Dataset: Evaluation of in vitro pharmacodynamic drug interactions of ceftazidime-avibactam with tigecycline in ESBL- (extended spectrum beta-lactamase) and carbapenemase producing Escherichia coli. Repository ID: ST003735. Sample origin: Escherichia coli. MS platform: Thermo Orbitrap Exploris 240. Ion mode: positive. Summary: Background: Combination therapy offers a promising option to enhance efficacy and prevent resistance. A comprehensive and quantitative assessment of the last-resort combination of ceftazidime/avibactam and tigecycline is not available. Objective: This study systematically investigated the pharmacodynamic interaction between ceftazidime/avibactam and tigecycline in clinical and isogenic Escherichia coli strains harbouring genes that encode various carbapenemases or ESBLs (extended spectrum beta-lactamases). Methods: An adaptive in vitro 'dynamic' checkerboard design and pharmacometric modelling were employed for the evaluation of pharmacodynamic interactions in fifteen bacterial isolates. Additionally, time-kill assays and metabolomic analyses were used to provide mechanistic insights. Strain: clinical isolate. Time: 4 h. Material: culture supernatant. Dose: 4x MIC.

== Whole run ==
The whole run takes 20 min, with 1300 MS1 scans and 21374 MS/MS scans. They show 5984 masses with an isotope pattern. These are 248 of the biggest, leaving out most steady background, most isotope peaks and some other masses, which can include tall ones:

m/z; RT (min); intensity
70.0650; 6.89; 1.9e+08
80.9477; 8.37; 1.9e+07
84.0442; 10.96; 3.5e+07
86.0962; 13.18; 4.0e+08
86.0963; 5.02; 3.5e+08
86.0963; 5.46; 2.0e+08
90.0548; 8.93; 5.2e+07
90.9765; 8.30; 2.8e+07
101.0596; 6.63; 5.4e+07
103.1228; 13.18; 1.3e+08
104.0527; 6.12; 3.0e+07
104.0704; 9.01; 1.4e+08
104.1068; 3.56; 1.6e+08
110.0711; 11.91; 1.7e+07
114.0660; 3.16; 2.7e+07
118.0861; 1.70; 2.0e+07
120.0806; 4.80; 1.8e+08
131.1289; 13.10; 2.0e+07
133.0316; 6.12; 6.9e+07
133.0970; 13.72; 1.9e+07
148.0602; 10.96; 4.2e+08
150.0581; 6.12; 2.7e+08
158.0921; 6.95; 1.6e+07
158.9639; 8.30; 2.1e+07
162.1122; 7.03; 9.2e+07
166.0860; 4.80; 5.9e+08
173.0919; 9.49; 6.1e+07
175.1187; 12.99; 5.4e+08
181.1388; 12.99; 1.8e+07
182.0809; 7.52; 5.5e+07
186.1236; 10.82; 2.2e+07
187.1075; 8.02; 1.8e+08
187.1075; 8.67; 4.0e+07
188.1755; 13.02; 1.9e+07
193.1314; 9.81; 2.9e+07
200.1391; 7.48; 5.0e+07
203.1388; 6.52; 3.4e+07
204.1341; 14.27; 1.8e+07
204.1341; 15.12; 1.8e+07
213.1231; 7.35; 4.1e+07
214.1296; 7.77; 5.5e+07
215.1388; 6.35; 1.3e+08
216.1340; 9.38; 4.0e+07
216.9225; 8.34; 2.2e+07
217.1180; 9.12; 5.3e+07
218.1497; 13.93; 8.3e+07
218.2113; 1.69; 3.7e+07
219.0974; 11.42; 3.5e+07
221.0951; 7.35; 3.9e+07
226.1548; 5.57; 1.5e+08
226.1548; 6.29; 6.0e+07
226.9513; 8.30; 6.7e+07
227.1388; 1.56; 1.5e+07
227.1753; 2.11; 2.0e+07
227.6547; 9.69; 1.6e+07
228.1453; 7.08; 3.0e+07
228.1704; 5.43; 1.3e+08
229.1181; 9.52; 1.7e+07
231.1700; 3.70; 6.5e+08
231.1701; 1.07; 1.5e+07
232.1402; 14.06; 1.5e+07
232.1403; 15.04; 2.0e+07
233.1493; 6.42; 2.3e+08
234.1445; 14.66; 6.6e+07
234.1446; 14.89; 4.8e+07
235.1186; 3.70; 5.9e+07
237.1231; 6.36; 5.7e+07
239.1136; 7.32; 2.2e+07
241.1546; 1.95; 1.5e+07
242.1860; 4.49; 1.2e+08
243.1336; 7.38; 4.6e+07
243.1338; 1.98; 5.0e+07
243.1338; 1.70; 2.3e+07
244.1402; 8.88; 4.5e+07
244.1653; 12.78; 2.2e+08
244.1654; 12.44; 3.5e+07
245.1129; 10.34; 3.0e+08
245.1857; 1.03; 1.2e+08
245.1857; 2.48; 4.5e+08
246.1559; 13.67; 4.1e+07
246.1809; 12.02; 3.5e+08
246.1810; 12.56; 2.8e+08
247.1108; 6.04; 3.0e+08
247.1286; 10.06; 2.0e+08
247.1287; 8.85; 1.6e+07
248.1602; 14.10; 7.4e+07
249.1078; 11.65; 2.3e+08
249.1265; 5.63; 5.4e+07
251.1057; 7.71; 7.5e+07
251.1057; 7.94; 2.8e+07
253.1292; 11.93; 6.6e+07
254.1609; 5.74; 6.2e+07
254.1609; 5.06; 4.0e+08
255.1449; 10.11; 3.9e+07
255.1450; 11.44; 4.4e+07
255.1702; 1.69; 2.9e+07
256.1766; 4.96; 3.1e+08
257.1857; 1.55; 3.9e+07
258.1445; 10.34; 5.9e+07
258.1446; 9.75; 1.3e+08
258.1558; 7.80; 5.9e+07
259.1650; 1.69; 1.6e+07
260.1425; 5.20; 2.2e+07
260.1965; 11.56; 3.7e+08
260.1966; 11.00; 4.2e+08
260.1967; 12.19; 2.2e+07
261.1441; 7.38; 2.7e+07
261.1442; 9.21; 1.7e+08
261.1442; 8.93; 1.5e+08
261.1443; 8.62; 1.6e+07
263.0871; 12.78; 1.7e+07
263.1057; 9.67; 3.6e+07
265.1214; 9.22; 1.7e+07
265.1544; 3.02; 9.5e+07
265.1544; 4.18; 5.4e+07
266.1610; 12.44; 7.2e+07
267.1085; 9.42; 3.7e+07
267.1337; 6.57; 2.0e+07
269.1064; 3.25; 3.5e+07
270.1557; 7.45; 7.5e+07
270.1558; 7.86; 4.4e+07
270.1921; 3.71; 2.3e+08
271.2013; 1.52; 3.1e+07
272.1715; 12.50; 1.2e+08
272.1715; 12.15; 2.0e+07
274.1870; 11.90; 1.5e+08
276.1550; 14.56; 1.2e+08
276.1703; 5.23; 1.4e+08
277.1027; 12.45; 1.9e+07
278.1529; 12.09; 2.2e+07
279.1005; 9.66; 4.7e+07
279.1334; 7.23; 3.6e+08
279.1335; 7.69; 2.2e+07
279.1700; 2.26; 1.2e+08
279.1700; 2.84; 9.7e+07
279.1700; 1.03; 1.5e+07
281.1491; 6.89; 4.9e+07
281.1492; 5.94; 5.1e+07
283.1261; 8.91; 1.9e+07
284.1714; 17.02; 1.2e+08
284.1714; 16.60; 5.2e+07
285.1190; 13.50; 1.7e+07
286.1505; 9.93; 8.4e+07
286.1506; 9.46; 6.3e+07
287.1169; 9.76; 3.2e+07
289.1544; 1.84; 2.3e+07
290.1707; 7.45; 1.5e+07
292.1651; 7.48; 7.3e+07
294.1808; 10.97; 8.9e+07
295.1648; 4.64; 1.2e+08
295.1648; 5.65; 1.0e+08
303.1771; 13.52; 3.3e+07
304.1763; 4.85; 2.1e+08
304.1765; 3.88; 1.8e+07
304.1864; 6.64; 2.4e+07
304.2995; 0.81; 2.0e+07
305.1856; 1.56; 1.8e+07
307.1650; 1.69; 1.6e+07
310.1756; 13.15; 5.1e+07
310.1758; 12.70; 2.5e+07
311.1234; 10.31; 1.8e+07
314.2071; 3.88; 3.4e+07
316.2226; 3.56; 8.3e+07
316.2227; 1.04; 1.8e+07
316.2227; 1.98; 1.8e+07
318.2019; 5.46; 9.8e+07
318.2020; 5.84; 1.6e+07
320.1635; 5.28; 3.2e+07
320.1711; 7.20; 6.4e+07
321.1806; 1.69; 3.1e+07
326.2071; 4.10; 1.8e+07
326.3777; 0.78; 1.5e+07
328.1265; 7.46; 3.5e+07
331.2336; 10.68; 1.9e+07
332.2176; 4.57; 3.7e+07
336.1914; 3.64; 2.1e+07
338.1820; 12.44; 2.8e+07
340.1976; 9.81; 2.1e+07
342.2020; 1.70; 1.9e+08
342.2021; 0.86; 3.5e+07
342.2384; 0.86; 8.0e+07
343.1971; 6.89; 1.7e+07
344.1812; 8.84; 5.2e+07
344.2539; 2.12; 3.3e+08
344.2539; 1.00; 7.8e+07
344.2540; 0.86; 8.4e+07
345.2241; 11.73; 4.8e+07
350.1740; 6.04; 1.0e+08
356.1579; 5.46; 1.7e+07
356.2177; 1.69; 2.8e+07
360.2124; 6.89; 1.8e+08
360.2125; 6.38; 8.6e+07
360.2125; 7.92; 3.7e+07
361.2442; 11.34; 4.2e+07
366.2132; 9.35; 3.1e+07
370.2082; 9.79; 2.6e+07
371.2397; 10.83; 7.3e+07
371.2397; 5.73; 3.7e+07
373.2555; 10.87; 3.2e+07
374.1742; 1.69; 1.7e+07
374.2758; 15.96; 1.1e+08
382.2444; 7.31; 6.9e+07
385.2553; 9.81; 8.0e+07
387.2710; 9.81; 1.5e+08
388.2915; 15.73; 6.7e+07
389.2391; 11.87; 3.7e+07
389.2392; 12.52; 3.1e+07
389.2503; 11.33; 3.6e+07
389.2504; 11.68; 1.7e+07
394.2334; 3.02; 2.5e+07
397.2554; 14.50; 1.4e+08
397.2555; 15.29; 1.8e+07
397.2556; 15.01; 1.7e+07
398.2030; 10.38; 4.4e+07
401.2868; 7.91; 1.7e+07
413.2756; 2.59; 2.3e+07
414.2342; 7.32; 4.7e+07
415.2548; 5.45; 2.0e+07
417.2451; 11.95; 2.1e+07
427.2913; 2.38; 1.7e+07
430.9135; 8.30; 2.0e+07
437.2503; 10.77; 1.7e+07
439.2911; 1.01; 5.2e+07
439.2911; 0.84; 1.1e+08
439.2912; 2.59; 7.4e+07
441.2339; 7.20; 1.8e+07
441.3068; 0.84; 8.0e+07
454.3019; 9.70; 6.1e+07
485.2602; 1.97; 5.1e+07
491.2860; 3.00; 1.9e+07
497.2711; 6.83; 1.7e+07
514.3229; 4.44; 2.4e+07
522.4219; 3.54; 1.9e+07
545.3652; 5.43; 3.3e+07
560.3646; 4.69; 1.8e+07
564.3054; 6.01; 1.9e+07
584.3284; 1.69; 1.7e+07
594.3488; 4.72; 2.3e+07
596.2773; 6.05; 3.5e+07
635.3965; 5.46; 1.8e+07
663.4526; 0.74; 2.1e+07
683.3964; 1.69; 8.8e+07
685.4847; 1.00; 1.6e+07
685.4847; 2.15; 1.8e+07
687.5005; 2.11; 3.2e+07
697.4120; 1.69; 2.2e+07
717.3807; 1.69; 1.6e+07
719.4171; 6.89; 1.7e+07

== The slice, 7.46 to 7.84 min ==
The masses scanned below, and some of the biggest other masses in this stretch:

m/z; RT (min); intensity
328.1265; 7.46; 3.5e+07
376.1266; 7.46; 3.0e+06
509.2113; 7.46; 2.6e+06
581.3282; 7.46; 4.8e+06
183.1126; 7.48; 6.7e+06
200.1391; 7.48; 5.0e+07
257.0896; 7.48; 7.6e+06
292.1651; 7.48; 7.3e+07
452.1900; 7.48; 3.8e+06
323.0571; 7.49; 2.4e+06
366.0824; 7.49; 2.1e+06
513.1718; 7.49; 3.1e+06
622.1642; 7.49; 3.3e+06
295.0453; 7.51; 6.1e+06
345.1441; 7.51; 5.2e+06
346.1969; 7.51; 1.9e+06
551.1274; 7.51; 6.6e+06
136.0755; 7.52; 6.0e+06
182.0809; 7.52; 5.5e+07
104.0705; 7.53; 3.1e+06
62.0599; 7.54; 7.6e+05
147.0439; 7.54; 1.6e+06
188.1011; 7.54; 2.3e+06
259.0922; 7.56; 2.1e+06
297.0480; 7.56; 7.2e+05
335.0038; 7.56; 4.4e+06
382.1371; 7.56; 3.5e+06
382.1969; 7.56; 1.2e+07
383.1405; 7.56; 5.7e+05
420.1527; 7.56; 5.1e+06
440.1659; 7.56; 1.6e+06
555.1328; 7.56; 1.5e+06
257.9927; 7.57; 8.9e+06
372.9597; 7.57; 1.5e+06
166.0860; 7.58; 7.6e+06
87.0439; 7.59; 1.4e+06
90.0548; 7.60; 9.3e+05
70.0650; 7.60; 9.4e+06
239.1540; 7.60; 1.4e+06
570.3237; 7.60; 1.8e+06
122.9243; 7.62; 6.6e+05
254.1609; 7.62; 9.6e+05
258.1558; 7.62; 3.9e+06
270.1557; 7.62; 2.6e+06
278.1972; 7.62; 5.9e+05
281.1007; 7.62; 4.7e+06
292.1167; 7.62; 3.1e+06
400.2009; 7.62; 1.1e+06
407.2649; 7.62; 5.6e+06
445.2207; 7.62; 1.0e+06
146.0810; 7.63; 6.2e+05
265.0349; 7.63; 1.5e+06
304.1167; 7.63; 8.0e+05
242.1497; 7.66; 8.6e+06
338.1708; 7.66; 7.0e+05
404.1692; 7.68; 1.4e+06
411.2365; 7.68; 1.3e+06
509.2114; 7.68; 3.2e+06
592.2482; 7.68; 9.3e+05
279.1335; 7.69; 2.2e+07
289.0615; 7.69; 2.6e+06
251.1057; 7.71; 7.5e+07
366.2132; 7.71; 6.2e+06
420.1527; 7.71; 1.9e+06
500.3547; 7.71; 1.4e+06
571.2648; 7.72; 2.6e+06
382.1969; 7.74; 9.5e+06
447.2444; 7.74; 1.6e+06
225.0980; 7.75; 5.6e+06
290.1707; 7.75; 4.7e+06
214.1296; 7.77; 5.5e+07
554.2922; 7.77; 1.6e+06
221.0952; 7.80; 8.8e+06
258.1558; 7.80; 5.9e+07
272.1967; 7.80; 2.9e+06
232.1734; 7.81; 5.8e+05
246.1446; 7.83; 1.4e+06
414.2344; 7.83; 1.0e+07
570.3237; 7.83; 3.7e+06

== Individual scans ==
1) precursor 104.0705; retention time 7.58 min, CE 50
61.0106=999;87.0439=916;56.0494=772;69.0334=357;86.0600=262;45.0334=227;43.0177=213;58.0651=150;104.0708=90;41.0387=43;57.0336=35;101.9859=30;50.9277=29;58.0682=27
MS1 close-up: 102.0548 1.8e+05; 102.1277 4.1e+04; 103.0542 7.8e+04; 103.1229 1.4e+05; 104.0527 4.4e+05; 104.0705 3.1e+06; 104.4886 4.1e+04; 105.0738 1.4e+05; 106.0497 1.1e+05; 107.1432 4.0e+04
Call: C4H10NO2+; most likely C4H9NO2 as [M+H]+. No structure assigned. (p = 0.83).
Structure candidates for C4H9NO2 [M+H]+, most likely first:
  (3-aminooxetan-3-yl)methanol, NC1(CO)COC1 0.11
  other 0.89
Assigned peaks:
  41.0387 C3H5+
  43.0177 C2H3O+
  45.0334 C2H5O+
  56.0494 C3H6N+
  58.0651 C3H8N+
  69.0334 C4H5O+
  86.0600 C4H8NO+
  87.0439 C4H7O2+
  104.0708 C4H10NO2+ precursor

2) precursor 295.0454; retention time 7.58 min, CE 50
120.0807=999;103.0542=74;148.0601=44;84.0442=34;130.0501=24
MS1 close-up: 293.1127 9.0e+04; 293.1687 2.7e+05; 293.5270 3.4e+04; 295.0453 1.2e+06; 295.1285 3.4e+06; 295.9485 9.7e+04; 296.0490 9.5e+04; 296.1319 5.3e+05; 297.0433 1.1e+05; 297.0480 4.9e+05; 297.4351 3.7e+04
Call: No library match. Ranked ion formulas (unconfirmed): C10H11F3N2O3P+, score 0.14. Small ions: 103.0542 C8H7+. The spectrum may be mixed.

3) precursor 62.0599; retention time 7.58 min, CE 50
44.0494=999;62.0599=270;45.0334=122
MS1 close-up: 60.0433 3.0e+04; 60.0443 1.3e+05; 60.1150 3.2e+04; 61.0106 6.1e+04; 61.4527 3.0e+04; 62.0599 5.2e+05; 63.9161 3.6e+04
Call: Best structure, with high confidence: Ethanolamine, NCCO (C2H7NO, [M+H]+). (p = 0.94). Likely class: Organonitrogen compounds.
Structure candidates for C2H7NO [M+H]+, most likely first:
  Ethanolamine, NCCO 0.94
  other 0.06
Assigned peaks:
  44.0494 C2H6N+
  45.0334 C2H5O+
  62.0599 C2H8NO+ precursor

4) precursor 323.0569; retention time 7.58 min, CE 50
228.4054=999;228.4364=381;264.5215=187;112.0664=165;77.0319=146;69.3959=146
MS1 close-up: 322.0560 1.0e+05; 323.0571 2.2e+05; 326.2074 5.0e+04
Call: Tentative composition C11H16KN4O3S+. Another ion of the same compound would help confirm this. Much of the strong signal is not assigned to this ion.

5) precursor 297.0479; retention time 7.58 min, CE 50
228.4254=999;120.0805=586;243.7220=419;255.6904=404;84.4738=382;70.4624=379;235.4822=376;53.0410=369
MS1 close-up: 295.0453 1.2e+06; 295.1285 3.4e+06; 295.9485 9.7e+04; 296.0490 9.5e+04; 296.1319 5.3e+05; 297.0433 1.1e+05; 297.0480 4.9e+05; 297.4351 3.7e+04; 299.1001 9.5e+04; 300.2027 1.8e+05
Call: Ion formula C10H14KN2O6+; adduct and structure open. Another ion of the same compound would help confirm this. Much of the strong signal is not assigned to this ion.

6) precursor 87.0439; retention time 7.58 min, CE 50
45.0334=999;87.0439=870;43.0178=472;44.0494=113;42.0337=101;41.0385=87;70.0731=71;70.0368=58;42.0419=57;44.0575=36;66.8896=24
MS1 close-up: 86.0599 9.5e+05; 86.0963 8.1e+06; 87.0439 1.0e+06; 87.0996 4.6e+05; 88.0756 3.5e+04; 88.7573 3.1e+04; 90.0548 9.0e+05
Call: Ion formula C4H7O2+; adduct and structure open. (p = 0.98).
Structure candidates for C4H8O3 [M+H-H2O]+, most likely first:
  3-hydroxybutyric acid, CC(O)CC(=O)O 0.22
  other 0.78
Assigned peaks:
  41.0385 C3H5+
  43.0178 C2H3O+
  45.0334 C2H5O+
  87.0439 C4H7O2+ precursor

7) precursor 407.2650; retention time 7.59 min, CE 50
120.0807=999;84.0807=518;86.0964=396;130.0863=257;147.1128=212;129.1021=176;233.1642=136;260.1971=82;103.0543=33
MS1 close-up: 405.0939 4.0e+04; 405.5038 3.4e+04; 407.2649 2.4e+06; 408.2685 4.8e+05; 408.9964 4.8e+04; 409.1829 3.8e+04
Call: [M+H]+ of C21H34N4O4; a weak lead is phenylalanylleucyllysine, CC(C)CC(NC(=O)C(N)Cc1ccccc1)C(=O)NC(CCCCN)C(=O)O or something close to it. (p = 0.68). Likely class: Polypeptides.
Assigned peaks:
  84.0807 C5H10N+
  86.0964 C5H12N+
  120.0807 C8H10N+
  129.1021 C6H13N2O+
  130.0863 C6H12NO2+
  147.1128 C6H15N2O2+
  233.1642 C14H21N2O+
  260.1971 C12H26N3O3+

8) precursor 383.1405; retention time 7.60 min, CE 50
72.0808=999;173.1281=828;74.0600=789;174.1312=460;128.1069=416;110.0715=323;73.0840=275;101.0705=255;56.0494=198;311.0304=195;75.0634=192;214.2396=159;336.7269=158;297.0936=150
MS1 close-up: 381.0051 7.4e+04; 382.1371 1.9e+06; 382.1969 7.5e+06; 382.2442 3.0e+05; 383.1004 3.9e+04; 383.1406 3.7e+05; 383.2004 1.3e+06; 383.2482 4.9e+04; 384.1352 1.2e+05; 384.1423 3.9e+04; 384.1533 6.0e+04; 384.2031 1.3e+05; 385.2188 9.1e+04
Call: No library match. Ranked ion formulas (unconfirmed): C12H23N4O10+, score 0.33. Small ions: 173.1281 C8H17N2O2+, 128.1069 C7H14NO+, 110.0715 C5H8N3+, 101.0705 C4H9N2O+, 74.0600 C3H8NO+, 72.0808 C4H10N+, 56.0494 C3H6N+. Commonly read as 110.0715 (histidine immonium), though other structures fit. The spectrum may be mixed.

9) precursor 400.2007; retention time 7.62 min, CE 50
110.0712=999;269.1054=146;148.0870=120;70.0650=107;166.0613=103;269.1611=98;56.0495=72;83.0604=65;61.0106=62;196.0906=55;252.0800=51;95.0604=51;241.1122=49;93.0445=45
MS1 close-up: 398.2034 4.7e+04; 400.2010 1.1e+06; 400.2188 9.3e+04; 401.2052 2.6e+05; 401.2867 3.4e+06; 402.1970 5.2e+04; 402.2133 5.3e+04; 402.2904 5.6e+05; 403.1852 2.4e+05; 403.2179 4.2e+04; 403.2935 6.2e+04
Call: C17H30N5O4S+; most likely C17H29N5O4S as [M+H]+. No structure assigned. (p = 1.00).
Structure candidates for C17H29N5O4S [M+H]+, most likely first:
  CCC(C)C(NC(=O)C(Cc1cnc[nH]1)NC(=O)C(N)CCSC)C(=O)O 0.07
  CSCCC(N)C(=O)NC(Cc1cnc[nH]1)C(=O)NC(CC(C)C)C(=O)O 0.06
  other 0.87
Assigned peaks:
  56.0495 C3H6N+
  61.0106 C2H5S+
  70.0650 C4H8N+
  83.0604 C4H7N2+
  93.0445 C5H5N2+
  95.0604 C5H7N2+
  110.0712 C5H8N3+
  148.0870 C8H10N3+
  166.0613 C7H8N3O2+
  196.0906 C9H14N3S+
  241.1122 C10H17N4OS+
  252.0800 C11H14N3O2S+
  269.1611 C12H21N4O3+

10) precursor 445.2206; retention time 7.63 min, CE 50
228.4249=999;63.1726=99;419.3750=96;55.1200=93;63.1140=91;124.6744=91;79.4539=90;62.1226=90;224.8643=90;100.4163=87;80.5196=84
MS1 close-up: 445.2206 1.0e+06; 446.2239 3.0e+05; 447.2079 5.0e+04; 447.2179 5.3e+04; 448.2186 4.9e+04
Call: Appears at about the same time as scan 7, and the two masses fit one molecule, C21H34N4O4, as [M+H]+ there and [M+K]+ here. That would make the ion C21H34KN4O4+.

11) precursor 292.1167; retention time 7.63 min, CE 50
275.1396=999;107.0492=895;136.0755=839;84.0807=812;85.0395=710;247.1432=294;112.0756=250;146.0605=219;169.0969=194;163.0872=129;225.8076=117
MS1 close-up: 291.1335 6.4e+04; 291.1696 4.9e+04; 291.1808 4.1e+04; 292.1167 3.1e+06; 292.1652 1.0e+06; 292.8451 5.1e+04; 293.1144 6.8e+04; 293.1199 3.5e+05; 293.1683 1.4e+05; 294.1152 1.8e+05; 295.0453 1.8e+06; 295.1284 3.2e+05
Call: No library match. Formula: undetermined. Small ions: 169.0969 C8H13N2O2+, 136.0755 C8H10NO+, 112.0756 C6H10NO+, 107.0492 C7H7O+, 85.0395 C3H5N2O+, 84.0807 C5H10N+. Commonly read as 136.0755 (tyrosine immonium), 84.0807 (lysine or pipecolate immonium), though other structures fit.

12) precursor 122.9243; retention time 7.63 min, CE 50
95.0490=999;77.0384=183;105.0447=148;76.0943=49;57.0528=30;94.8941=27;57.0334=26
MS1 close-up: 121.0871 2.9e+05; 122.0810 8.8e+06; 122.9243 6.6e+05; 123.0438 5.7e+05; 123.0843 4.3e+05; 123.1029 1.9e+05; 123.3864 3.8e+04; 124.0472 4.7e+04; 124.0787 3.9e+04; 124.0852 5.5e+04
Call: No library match. Formula: undetermined. The spectrum may be mixed.

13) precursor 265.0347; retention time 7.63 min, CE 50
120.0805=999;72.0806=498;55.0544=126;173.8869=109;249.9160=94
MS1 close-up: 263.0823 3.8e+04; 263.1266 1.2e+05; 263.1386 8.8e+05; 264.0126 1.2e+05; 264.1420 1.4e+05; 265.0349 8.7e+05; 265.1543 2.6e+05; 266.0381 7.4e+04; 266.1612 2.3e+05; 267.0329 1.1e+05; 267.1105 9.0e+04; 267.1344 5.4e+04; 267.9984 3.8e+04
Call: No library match. Formula: undetermined. Small ions: 55.0544 C4H7+.

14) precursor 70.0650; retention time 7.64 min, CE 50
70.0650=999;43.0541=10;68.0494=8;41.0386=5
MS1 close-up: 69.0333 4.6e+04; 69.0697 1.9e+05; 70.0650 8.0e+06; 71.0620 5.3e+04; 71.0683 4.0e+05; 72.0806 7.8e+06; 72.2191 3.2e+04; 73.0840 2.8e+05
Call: Ion formula C4H8N+; adduct and structure open. May be an in-source fragment. (p = 0.99).
Assigned peaks:
  41.0386 C3H5+
  43.0541 C3H7+
  70.0650 C4H8N+ precursor

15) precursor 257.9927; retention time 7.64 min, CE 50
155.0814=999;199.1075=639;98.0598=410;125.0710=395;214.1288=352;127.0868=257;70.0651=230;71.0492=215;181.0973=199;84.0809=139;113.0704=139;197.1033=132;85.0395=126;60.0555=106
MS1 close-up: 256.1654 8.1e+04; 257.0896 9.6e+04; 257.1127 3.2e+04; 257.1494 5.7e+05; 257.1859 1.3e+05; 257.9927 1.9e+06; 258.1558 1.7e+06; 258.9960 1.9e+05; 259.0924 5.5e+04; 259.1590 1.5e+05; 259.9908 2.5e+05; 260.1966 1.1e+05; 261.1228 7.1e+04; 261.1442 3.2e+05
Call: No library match. Formula: undetermined.

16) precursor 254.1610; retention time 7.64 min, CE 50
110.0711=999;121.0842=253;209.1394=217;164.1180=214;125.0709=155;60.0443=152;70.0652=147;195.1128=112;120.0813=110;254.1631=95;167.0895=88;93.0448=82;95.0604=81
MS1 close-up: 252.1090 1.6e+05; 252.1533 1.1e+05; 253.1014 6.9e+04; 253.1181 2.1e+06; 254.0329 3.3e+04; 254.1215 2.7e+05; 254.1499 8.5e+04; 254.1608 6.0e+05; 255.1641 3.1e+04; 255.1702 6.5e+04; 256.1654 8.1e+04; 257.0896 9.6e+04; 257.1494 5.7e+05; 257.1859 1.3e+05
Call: Tentative composition C11H20N5O2+. This spectrum alone may not be enough to confirm it. (p = 0.68).
Structure candidates for C11H19N5O2 [M+H]+, most likely first:
  Verpacamide A, NC(N)=NCCCC1NC(=O)C2CCCN2C1=O 0.41
  other 0.59
Assigned peaks:
  60.0443 C2H6NO+
  70.0652 C4H8N+
  93.0448 C5H5N2+
  95.0604 C5H7N2+
  110.0711 C5H8N3+
  120.0813 C8H10N+
  125.0709 C6H9N2O+
  164.1180 C9H14N3+
  195.1128 C10H15N2O2+
  209.1394 C10H17N4O+
  254.1631 C11H20N5O2+ precursor

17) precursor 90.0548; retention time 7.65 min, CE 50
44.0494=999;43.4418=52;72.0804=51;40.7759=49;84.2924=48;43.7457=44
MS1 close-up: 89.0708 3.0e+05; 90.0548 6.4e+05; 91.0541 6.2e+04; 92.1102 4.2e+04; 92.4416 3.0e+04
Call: Tentatively Alanine, CC(N)C(=O)O (C3H7NO2, [M+H]+). (p = 0.51). Likely class: Carboxylic acids and derivatives.
Structure candidates for C3H7NO2 [M+H]+, most likely first:
  Alanine, CC(N)C(=O)O 0.51
  Sarcosine, CNCC(=O)O 0.13
  other 0.36
Assigned peaks:
  44.0494 C2H6N+

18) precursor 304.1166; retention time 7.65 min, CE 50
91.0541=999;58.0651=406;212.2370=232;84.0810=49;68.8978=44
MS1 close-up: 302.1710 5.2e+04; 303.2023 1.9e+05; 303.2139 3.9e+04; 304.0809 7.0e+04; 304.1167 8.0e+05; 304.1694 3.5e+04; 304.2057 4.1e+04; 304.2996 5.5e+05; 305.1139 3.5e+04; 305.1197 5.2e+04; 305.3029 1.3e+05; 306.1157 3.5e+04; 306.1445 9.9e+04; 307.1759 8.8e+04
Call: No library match. Formula: undetermined. Small ions: 91.0541 C7H7+, 58.0651 C3H8N+. Commonly read as 91.0541 (benzyl or tropylium), though other structures fit.

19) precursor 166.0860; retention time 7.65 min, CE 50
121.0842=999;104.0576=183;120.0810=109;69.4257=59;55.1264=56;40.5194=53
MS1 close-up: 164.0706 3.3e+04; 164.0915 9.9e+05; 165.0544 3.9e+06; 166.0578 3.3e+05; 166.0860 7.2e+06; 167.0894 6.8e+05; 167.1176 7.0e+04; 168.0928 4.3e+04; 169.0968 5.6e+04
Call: Ion formula C9H12NO2+; adduct and structure open. Much of the strong signal is not assigned to this ion.

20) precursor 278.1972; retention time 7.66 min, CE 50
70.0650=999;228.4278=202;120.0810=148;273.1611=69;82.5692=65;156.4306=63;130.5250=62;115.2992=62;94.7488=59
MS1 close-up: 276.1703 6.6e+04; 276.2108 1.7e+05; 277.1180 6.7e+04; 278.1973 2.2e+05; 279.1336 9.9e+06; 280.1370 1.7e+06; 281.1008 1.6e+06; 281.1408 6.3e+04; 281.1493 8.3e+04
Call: Tentative composition C14H24N5O+. (p = 0.75).
Assigned peaks:
  70.0650 C4H8N+
  120.0810 C8H10N+

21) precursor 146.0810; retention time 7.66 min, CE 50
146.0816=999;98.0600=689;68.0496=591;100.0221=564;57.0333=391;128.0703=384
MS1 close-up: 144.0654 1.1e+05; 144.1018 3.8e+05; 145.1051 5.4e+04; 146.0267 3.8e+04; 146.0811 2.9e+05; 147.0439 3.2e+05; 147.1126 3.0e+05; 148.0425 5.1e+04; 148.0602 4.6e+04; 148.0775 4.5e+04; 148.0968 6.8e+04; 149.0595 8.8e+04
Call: C6H12NO3+; most likely C6H11NO3 as [M+H]+. No structure assigned. (p = 0.74).
Structure candidates for C6H11NO3 [M+H]+, most likely first:
  OCC1NC=CC(O)C1O (in silico) 0.10
  other 0.90
Assigned peaks:
  57.0333 C3H5O+
  68.0496 C4H6N+
  98.0600 C5H8NO+
  128.0703 C6H10NO2+
  146.0816 C6H12NO3+ precursor

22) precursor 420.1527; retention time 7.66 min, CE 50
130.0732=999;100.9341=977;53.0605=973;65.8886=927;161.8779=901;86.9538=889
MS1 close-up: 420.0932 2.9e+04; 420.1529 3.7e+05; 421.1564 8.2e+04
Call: Ion formula C18H27KN3O6+; adduct and structure open. Another ion of the same compound would help confirm this. Much of the strong signal is not assigned to this ion.

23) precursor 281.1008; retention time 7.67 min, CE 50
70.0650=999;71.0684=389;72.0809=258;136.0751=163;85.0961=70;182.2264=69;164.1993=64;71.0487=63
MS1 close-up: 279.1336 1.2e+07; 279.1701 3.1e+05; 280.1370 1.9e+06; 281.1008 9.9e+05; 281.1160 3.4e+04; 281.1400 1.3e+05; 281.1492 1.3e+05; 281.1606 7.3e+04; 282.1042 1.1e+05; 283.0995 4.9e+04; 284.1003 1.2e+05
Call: C13H14N4NaO2+; most likely C13H14N4O2 as [M+Na]+. No structure assigned. This scan alone may not settle the call. (p = 0.77).
Structure candidates for C13H14N4O2 [M+Na]+, most likely first:
  1-[2-(dimethylamino)ethyl]chromeno[3,4-d]triazol-4-one, CN(C)CCn1nnc2c(=O)oc3ccccc3c21 0.34
  other 0.66
Assigned peaks:
  70.0650 C4H8N+
  71.0487 C4H7O+
  72.0809 C4H10N+
  136.0751 C8H10NO+

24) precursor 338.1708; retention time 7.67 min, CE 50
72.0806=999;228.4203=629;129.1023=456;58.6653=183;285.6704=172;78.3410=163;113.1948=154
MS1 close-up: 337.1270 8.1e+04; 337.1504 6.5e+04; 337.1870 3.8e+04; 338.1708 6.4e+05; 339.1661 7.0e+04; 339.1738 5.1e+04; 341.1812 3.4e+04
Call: C16H24N3O5+; most likely C16H23N3O5 as [M+H]+. No structure assigned. (p = 0.72).
Assigned peaks:
  72.0806 C4H10N+
  129.1023 C6H13N2O+

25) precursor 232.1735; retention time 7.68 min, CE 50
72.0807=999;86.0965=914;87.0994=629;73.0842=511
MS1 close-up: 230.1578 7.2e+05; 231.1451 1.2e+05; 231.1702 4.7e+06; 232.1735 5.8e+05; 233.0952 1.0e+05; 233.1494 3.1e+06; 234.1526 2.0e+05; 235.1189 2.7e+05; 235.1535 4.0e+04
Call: [M+H]+ of C11H22N2O3; a weak lead is ValylIsoleucine, CCC(C)C(NC(=O)C(N)C(C)C)C(=O)O or something close to it. (p = 0.51) Likely class: Carboxylic acids and derivatives. What was isolated is the M+1 isotope of that ion.

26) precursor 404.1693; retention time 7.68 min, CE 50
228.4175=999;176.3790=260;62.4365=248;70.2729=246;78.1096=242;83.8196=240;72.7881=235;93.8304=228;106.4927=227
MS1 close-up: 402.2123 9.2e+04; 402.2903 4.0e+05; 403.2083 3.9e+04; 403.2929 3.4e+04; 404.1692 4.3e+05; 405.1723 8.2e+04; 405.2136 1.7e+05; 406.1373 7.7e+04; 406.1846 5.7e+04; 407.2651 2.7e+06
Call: Ion formula C17H27KN5O4+; adduct and structure open. Another ion of the same compound would help confirm this. Much of the strong signal is not assigned to this ion.

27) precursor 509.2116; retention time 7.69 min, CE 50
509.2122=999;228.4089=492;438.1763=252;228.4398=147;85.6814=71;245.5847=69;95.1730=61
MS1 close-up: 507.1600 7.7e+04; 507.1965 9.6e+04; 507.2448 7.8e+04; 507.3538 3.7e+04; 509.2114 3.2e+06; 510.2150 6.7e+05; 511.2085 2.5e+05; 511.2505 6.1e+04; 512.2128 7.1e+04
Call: Ion formula C20H34KN6O7+; adduct and structure open. Another ion of the same compound would help confirm this.

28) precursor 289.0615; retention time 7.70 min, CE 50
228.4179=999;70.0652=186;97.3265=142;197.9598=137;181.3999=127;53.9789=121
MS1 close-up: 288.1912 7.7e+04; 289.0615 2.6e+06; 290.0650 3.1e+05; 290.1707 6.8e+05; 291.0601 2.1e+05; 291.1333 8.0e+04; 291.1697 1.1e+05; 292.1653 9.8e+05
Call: Ion formula C9H18KN2O4S+; adduct and structure open. Another ion of the same compound would help confirm this. Much of the strong signal is not assigned to this ion.

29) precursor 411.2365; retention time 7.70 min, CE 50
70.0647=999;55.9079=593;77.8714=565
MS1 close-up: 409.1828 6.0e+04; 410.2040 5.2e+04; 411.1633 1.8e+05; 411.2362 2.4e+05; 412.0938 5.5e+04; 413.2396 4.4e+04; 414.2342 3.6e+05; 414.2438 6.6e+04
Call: Ion formula C18H36KN4O4+; adduct and structure open. Another ion of the same compound would help confirm this.

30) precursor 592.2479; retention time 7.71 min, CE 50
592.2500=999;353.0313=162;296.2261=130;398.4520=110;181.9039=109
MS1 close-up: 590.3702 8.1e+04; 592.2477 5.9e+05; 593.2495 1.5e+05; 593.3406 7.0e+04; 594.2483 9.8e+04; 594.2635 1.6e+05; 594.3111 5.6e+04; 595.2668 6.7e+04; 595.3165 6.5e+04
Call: Tentative composition C24H39KN7O8+. Another ion of the same compound would help confirm this.

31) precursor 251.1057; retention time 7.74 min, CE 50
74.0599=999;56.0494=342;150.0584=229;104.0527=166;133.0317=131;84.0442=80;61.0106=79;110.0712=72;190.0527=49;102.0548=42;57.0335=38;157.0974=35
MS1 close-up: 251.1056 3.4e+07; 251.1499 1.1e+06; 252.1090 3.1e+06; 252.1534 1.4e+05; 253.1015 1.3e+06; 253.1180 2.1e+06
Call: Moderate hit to Thr-Met, CSCCC(NC(=O)C(N)C(C)O)C(=O)O; C9H18N2O4S as [M+H]+. The formula is firmer than the structure. Compound class: Organic acids and derivatives / Carboxylic acids and derivatives.
Assigned peaks:
  56.0494 C3H6N+
  57.0335 C3H5O+
  61.0106 C2H5S+
  74.0599 C3H8NO+
  84.0442 C4H6NO+
  102.0548 C4H8NO2+
  104.0527 C4H10NS+
  133.0317 C5H9O2S+
  150.0584 C5H12NO2S+
  157.0974 C7H13N2O2+
  190.0527 C7H12NO3S+

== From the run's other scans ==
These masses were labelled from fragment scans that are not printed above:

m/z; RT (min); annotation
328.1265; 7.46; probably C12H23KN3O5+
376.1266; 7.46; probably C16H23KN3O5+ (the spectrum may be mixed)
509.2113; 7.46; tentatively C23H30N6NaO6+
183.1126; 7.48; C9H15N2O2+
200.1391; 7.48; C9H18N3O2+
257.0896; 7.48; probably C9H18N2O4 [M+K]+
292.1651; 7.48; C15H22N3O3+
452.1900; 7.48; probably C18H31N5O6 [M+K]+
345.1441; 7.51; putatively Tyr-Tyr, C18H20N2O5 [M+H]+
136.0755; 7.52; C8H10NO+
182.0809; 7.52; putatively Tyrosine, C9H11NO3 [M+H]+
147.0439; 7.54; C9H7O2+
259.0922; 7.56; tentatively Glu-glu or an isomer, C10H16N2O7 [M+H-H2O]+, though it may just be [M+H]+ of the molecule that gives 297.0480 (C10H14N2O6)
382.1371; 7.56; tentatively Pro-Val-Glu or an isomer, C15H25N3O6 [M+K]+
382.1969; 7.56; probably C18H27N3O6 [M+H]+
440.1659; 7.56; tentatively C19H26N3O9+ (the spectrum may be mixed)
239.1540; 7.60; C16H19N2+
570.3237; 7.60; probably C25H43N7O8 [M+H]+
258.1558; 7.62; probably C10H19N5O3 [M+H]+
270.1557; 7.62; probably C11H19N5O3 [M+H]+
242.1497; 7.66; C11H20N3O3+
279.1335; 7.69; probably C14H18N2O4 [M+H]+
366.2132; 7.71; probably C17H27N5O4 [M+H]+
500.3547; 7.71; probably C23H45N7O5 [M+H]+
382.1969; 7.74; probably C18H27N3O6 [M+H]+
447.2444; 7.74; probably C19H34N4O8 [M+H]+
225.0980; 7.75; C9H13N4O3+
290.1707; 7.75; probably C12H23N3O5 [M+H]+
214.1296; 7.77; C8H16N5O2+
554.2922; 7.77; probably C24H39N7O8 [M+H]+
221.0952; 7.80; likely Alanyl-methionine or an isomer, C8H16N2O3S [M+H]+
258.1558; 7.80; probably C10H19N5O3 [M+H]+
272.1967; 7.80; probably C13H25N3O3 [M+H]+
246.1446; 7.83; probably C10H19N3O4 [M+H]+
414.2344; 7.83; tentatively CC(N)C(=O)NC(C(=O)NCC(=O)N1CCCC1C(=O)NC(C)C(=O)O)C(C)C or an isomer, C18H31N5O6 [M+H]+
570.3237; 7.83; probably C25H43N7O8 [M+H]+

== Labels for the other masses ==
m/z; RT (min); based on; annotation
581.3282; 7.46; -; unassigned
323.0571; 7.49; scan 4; tentatively C11H16KN4O3S+ (the spectrum may be mixed)
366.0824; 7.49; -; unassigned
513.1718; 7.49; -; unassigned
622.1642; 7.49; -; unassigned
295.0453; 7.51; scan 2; unassigned
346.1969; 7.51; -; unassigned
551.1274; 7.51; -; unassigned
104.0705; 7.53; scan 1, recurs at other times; probably C4H9NO2 [M+H]+ (perhaps background, or a peak's tail)
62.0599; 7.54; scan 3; Ethanolamine, C2H7NO [M+H]+
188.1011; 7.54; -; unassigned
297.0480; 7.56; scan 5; probably C10H14KN2O6+ (the spectrum may be mixed), which with 555.1328 fits [M+K]+ of C10H14N2O6
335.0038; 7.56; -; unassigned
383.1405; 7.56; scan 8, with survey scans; probably an isotope peak of 382.1371
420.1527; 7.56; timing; probably [M+K]+ of the molecule that gives 382.1969 (C18H27N3O6)
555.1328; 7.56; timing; probably [2M+K]+ of the molecule that gives 297.0480 (C10H14N2O6)
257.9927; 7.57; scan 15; unassigned
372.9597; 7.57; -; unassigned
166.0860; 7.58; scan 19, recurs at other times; probably C9H12NO2+ (the spectrum may be mixed) (perhaps background, or a peak's tail)
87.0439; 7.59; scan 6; C4H7O2+
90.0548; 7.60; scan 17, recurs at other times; tentatively Alanine, C3H7NO2 [M+H]+ (perhaps background, or a peak's tail)
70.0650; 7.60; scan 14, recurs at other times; C4H8N+ (perhaps background, or a peak's tail)
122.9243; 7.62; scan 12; unassigned
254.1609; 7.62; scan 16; tentatively C11H20N5O2+
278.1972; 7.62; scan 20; tentatively C14H24N5O+
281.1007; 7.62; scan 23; probably C13H14N4O2 [M+Na]+
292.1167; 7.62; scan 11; unassigned
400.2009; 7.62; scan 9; probably C17H29N5O4S [M+H]+
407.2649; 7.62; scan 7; tentatively phenylalanylleucyllysine or an isomer, C21H34N4O4 [M+H]+
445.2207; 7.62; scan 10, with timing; probably [M+K]+ of the molecule that gives 407.2649 (tentatively phenylalanylleucyllysine or an isomer)
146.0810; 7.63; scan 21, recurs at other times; probably C6H11NO3 [M+H]+ (perhaps background, or a peak's tail)
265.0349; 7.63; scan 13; unassigned
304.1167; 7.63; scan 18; unassigned
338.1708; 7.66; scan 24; probably C16H23N3O5 [M+H]+
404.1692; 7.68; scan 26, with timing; probably [M+K]+ of the molecule that gives 366.2132 (C17H27N5O4)
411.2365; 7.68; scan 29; probably C18H36KN4O4+
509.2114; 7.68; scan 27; probably C20H34KN6O7+
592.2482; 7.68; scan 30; tentatively C24H39KN7O8+
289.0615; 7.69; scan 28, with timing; probably [M+K]+ of the molecule that gives 251.1057 (tentatively Thr-Met or an isomer)
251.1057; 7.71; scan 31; tentatively Thr-Met or an isomer, C9H18N2O4S [M+H]+
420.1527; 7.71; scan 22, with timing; probably [M+K]+ of the molecule that gives 382.1969 (C18H27N3O6)
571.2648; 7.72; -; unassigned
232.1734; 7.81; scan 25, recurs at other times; perhaps an isotope peak of C11H23N2O3+ (perhaps background, or a peak's tail)

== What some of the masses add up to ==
- At 7.56 min, 2 masses probably come from one molecule, C18H27N3O6: 382.1969 [M+H]+ and 420.1527 [M+K]+.
- At 7.56 min, 2 masses probably come from one molecule, C10H14N2O6: 297.0480 [M+K]+ and 555.1328 [2M+K]+.
- At 7.62 min, 2 masses probably come from one molecule, tentatively phenylalanylleucyllysine or an isomer (C21H34N4O4): 407.2649 [M+H]+ and 445.2207 [M+K]+.
- At 7.71 min, 2 masses probably come from one molecule, tentatively Thr-Met or an isomer (C9H18N2O4S): 251.1057 [M+H]+ and 289.0615 [M+K]+.
- At 7.71 min, 2 masses probably come from one molecule, C17H27N5O4: 366.2132 [M+H]+ and 404.1692 [M+K]+.
- At 7.74 min, 2 masses probably come from one molecule, C18H27N3O6: 382.1969 [M+H]+ and 420.1527 [M+K]+.